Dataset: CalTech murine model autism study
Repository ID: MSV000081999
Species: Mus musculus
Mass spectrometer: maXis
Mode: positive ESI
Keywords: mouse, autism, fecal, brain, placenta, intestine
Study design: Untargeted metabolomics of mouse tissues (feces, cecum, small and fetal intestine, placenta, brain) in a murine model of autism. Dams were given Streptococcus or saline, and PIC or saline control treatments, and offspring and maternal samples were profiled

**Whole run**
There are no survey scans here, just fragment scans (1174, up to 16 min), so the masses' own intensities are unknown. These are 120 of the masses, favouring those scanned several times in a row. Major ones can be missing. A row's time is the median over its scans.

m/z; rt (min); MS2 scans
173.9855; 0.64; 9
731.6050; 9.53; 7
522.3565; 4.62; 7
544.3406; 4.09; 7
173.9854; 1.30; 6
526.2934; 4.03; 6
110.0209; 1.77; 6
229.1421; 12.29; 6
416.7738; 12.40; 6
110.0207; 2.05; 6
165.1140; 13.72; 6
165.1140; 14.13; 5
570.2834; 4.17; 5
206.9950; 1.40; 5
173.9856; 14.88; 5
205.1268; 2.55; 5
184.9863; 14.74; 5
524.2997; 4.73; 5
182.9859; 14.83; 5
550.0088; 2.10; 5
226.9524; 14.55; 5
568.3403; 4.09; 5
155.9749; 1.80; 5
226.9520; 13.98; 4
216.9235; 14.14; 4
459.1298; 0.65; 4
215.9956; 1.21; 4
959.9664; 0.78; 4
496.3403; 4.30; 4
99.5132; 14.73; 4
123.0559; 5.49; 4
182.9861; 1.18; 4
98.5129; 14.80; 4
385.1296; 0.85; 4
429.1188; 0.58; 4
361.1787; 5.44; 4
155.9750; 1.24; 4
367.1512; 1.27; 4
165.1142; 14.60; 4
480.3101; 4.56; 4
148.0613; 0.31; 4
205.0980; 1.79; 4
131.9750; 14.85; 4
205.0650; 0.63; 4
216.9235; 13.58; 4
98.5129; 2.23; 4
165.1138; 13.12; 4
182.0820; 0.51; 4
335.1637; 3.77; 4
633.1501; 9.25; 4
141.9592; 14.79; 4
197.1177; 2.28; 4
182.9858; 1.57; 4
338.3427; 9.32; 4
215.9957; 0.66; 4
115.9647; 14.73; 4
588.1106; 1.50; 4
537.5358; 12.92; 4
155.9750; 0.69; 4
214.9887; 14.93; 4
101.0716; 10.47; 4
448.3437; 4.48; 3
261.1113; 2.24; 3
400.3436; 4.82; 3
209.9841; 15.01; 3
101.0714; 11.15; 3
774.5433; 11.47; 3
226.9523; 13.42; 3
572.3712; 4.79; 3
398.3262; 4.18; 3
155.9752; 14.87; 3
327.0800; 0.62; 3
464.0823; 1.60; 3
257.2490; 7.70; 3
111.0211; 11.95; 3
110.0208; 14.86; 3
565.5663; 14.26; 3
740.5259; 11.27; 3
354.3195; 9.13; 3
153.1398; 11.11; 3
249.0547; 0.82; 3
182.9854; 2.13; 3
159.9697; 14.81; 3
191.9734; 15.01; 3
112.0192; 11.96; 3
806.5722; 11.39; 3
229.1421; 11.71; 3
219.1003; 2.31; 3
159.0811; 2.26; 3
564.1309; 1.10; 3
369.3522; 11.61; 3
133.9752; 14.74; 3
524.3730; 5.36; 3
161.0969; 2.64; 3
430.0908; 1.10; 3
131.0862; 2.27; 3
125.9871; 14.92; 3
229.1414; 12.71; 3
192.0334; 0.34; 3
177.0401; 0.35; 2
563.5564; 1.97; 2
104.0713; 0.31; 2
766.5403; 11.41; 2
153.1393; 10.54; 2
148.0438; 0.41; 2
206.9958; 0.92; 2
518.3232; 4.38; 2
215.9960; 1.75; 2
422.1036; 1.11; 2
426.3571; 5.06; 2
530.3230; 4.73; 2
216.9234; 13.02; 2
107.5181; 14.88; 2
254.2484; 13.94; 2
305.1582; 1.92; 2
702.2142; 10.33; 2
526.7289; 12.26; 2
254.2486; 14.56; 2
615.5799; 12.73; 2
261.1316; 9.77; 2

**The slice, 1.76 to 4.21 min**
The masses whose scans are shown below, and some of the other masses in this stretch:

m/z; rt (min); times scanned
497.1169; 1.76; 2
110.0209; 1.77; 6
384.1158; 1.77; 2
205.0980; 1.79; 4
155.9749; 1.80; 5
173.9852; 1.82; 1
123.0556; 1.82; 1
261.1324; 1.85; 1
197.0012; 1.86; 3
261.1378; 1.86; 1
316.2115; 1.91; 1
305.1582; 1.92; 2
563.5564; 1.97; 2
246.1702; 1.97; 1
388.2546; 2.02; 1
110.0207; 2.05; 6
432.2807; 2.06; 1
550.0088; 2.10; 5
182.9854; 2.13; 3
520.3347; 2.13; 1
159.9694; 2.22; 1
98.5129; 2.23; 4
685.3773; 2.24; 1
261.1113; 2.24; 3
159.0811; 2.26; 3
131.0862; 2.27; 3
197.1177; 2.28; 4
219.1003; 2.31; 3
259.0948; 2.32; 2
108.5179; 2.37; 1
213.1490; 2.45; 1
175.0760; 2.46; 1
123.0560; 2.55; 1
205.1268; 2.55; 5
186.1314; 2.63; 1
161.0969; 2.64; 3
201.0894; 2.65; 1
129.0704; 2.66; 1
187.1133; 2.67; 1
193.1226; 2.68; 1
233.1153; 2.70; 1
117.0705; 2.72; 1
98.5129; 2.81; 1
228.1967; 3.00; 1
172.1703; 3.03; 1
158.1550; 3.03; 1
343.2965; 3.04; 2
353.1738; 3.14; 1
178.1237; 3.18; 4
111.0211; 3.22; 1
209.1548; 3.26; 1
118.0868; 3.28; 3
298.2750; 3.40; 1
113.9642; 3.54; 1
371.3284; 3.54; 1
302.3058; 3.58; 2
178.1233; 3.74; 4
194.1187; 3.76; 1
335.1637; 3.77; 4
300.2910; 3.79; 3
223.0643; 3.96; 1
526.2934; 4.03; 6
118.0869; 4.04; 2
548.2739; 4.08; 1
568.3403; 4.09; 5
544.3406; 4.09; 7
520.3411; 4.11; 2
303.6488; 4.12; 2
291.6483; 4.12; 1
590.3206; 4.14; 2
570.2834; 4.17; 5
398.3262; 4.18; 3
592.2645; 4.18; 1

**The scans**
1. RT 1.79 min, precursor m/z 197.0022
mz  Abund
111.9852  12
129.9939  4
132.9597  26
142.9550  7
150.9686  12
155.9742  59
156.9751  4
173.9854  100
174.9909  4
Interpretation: Likely inorganic or metal-containing ion. (p = 0.80)

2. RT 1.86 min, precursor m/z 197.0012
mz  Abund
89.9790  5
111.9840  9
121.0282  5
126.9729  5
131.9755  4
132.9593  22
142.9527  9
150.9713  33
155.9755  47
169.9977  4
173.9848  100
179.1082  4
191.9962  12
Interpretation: Likely inorganic or metal-containing ion. (p = 0.80)

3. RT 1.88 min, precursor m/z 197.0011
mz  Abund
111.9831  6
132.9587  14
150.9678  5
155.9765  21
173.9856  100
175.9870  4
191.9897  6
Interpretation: Likely inorganic or metal-containing ion. (p = 0.80)

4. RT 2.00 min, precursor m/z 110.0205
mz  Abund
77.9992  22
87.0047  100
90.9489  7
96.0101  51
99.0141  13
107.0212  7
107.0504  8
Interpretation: Likely inorganic or metal-containing ion. A better scan would help confirm this. (p = 0.90)

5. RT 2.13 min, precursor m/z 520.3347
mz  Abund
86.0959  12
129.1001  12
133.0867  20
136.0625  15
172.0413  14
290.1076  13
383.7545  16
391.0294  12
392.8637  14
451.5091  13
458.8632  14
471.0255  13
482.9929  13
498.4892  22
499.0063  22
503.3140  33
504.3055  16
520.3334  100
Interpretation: Best ion formula, uncertain: C22H50NO12+. A better scan would help confirm this.

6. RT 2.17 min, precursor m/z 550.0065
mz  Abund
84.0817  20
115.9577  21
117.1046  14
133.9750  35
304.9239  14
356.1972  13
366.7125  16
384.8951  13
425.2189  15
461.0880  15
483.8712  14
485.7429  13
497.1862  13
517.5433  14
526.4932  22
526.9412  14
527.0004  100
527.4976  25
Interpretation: Unknown.

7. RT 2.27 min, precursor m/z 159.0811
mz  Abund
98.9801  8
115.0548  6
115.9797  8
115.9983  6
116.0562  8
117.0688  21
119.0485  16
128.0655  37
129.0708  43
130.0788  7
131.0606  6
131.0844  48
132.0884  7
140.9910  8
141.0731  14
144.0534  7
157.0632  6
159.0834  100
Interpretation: Precursor loses CH2O to 129.0708.

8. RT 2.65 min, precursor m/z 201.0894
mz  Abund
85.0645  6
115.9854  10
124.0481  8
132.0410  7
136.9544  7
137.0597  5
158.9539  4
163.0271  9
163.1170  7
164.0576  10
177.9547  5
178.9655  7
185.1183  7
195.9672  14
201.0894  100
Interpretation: Best ion formula, uncertain: C11H14NaO2+. Another ion of the same compound would help confirm this.

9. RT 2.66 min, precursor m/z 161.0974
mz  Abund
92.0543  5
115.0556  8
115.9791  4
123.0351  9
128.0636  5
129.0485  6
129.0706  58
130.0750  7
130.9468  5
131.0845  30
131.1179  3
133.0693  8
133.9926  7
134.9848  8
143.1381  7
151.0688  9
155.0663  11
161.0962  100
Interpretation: Composition C11H13O+; not identified further. A better scan would help confirm this. (p = 0.92).
Candidates for C11H14O2 [M+H-H2O]+, with the chance of each: 4-methoxy-1,2,3,4-tetrahydronaphthalen-1-ol, COC1CCC(O)c2ccccc21 (0.08) | 1-(methoxymethyl)-2,3-dihydroinden-1-ol, COCC1(O)CCc2ccccc21 (0.05) | something else (0.87)
Assigned peaks: 161.0962 = C11H13O+ precursor | 131.0845 = C10H11+ | 129.0706 = C10H9+

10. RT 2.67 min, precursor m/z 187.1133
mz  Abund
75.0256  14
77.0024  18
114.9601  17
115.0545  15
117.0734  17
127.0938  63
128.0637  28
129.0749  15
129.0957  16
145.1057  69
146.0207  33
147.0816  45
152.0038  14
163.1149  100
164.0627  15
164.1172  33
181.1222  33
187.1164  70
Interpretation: Unknown.

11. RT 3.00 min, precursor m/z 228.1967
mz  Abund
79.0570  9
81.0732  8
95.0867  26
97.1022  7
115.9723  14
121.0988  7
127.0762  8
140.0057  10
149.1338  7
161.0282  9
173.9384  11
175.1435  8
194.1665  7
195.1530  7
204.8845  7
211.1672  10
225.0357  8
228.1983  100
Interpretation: Not annotated.

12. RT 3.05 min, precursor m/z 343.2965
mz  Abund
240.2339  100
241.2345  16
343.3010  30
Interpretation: Best ion formula, uncertain: C19H39N2O3+.

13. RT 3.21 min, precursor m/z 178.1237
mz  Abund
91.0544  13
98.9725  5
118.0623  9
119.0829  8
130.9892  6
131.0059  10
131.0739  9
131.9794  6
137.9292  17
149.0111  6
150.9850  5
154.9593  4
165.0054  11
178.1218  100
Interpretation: Composition C11H16NO+; not identified further. A better scan would help confirm this.

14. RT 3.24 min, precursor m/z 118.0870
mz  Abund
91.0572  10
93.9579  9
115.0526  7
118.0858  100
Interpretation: Best ion formula, uncertain: C5H12NO2+.

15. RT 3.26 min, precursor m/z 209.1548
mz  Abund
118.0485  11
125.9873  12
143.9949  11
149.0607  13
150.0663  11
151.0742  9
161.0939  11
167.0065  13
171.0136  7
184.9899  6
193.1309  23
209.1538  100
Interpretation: Best ion formula, uncertain: C13H21O2+. A better scan would help confirm this.

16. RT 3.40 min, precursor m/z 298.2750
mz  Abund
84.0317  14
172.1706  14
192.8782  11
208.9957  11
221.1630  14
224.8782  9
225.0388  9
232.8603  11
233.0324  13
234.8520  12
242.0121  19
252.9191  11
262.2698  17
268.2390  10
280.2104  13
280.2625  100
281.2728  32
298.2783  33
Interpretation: C18H36NO2+; most likely C18H35NO2 as [M+H]+. No structure assigned.

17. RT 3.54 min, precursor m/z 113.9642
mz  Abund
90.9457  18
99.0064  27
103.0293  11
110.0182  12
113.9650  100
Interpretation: Reads as iron adduct ion (FeC2H4NO+). A better scan would help confirm this. (p = 0.89)

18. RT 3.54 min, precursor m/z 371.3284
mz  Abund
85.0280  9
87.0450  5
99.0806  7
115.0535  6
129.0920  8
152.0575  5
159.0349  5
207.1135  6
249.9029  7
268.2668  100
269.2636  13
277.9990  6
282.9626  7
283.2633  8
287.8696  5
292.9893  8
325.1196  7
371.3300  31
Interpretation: Best ion formula, uncertain: C21H43N2O3+. A better scan would help confirm this. Some main peaks are unassigned, so the spectrum may be mixed.

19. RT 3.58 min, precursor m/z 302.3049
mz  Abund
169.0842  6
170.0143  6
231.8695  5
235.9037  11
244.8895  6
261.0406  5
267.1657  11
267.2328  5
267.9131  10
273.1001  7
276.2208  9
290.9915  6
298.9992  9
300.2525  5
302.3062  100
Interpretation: Best ion formula, uncertain: C18H40NO2+.

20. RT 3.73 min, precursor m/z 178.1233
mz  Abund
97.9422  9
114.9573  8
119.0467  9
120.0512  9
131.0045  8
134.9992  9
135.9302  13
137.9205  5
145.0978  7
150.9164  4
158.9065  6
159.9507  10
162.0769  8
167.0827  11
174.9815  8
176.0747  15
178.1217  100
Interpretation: Best ion formula, uncertain: C11H16NO+. A better scan would help confirm this.

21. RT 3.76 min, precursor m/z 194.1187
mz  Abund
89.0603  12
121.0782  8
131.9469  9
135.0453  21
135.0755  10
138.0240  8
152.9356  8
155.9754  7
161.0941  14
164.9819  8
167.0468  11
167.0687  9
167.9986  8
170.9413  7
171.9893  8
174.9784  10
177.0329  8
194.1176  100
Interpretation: Best ion formula, uncertain: C11H16NO2+. A better scan would help confirm this.

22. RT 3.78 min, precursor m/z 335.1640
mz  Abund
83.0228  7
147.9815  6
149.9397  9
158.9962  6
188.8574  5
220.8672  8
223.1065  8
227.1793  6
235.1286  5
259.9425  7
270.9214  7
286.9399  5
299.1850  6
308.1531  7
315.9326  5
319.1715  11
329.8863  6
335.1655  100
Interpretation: Precursor loses HCN to 308.1531.

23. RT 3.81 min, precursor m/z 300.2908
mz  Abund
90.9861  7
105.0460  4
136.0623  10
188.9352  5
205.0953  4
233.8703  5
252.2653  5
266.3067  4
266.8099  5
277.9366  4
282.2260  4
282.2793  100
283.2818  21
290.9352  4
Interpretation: C18H38NO2+; most likely C18H37NO2 as [M+H]+. No structure assigned. (p = 0.73).
Assigned peaks: 282.2793 = C18H36NO+

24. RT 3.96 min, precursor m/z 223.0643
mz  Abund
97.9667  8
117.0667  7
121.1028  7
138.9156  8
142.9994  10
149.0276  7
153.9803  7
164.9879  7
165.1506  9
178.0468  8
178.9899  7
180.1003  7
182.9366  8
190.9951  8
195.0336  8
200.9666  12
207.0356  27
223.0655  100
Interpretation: Precursor loses C2H4 to 195.0336.

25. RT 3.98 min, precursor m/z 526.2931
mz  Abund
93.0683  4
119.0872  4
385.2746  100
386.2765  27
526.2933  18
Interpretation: Level 3: LPE 22:6 | C27H44NO7P | [M+H]+.
Assigned peaks: 526.2933 = C27H45NO7P+ precursor | 385.2746 = C25H37O3+

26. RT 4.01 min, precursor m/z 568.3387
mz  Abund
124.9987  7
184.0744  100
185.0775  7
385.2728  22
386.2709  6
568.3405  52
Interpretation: Level 3: C30H50NO7P | [M+H]+ | LPC 22:6 or isomer.
Assigned peaks: 568.3405 = C30H51NO7P+ precursor | 124.9987 = C2H6O4P+

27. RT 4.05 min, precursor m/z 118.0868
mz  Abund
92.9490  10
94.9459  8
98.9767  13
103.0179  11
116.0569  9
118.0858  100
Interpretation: Best ion formula, uncertain: C5H12NO2+.

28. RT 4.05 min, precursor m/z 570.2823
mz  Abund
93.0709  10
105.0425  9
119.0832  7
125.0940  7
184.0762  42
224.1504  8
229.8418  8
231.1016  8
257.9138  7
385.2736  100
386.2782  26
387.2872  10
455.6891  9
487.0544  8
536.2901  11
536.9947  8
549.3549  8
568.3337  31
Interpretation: Tentatively the lipid LPS 22:6 (C28H44NO9P, [M+H]+). (p = 0.58).
Assigned peaks: 387.2872 = C25H39O3+ | 231.1016 = C14H15O3+ | 224.1504 = C9H22NO5+ | 184.0762 = C12H10NO+ | 93.0709 = C7H9+

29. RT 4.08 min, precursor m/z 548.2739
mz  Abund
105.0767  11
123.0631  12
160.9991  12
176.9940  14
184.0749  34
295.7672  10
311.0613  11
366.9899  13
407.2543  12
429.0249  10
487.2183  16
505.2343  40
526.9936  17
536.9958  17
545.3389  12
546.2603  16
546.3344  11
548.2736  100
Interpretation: Elutes with scan 25, and together they fit one molecule, C27H44NO7P, as [M+H]+ there and [M+Na]+ here. So this ion is probably C27H44NNaO7P+.

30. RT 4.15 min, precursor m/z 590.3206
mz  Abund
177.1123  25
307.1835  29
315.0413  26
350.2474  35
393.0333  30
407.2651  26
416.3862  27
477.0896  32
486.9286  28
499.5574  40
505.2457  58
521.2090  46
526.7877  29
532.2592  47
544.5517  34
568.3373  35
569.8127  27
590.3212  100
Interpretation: Appears at about the same time as scan 26, and together they fit one molecule, C30H50NO7P, as [M+H]+ there and [M+Na]+ here. The ion is then C30H50NNaO7P+.

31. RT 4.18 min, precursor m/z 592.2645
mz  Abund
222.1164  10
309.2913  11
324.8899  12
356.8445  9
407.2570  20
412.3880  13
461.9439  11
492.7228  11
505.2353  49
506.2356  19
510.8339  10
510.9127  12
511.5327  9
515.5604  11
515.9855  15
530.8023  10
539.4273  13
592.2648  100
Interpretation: Appears at about the same time as scan 28, and the two masses fit one molecule, C28H44NO9P, as [M+H]+ there and [M+Na]+ here. So this ion is probably C28H44NNaO9P+.

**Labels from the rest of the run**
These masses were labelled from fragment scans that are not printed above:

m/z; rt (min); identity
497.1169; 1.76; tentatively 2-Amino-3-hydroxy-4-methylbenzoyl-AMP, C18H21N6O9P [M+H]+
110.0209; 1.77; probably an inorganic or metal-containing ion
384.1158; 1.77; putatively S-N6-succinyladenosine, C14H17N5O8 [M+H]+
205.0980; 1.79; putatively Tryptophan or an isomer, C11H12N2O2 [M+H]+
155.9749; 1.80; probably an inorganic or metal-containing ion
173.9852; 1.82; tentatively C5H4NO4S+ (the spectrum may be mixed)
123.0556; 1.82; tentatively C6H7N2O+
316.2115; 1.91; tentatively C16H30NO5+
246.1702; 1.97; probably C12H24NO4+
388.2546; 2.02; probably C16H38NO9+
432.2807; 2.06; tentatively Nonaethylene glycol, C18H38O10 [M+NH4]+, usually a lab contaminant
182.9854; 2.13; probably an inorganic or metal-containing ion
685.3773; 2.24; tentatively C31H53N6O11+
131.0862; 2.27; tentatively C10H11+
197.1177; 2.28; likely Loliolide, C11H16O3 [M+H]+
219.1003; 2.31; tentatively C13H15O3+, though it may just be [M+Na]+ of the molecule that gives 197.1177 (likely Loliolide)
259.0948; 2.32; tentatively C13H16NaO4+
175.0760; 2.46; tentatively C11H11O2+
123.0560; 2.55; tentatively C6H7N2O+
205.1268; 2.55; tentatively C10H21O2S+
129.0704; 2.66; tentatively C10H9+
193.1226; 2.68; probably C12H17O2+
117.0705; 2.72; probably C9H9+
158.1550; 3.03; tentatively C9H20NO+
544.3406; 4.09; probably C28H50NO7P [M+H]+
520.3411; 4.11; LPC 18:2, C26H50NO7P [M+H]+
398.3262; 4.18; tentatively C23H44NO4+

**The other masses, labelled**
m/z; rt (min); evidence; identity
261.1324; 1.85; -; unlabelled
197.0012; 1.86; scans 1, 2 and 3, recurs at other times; probably an inorganic or metal-containing ion (perhaps background, or a peak's tail)
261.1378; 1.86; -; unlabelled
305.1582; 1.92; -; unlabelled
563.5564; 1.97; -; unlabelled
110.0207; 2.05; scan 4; probably an inorganic or metal-containing ion
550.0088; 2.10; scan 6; unlabelled
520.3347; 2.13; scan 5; tentatively C22H50NO12+
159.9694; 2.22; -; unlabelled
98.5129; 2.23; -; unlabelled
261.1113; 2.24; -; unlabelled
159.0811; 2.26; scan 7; unlabelled
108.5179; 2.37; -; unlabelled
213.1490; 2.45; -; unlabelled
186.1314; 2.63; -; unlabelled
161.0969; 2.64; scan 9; probably C11H13O+
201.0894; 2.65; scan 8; tentatively C11H14NaO2+
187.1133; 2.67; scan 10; unlabelled
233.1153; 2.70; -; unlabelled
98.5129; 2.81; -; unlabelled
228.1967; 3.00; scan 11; unlabelled
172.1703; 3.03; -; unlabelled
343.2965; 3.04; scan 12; tentatively C19H39N2O3+
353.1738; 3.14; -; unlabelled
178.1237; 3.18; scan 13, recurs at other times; probably C11H16NO+ (perhaps background, or a peak's tail)
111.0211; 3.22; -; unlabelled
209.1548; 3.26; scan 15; tentatively C13H21O2+
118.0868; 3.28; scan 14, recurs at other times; tentatively C5H12NO2+ (perhaps background, or a peak's tail)
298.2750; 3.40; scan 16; probably C18H35NO2 [M+H]+
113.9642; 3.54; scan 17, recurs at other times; probably an iron adduct ion (perhaps background, or a peak's tail)
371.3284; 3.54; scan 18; tentatively C21H43N2O3+ (the spectrum may be mixed)
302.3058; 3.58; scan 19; tentatively C18H40NO2+
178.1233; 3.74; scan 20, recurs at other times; tentatively C11H16NO+ (perhaps background, or a peak's tail)
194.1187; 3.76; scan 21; tentatively C11H16NO2+
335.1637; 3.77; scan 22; unlabelled
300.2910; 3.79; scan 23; probably C18H37NO2 [M+H]+
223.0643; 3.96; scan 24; unlabelled
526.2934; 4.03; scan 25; LPE 22:6, C27H44NO7P [M+H]+
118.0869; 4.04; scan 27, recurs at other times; tentatively C5H12NO2+ (perhaps background, or a peak's tail)
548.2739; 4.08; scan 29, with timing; probably [M+Na]+ of the molecule that gives 526.2934 (LPE 22:6)
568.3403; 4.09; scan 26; tentatively LPC 22:6 or an isomer, C30H50NO7P [M+H]+
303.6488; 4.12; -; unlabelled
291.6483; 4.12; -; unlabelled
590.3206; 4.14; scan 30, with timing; probably [M+Na]+ of the molecule that gives 568.3403 (tentatively LPC 22:6 or an isomer)
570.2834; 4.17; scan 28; tentatively LPS 22:6, C28H44NO9P [M+H]+
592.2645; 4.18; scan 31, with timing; probably [M+Na]+ of the molecule that gives 570.2834 (tentatively LPS 22:6)

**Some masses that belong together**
- At 4.03 min, 2 masses probably come from one molecule, LPE 22:6 (C27H44NO7P): 526.2934 [M+H]+ and 548.2739 [M+Na]+.
- At 4.09 min, 2 masses probably come from one molecule, tentatively LPC 22:6 or an isomer (C30H50NO7P): 568.3403 [M+H]+ and 590.3206 [M+Na]+.
- At 4.17 min, 2 masses probably come from one molecule, tentatively LPS 22:6 (C28H44NO9P): 570.2834 [M+H]+ and 592.2645 [M+Na]+.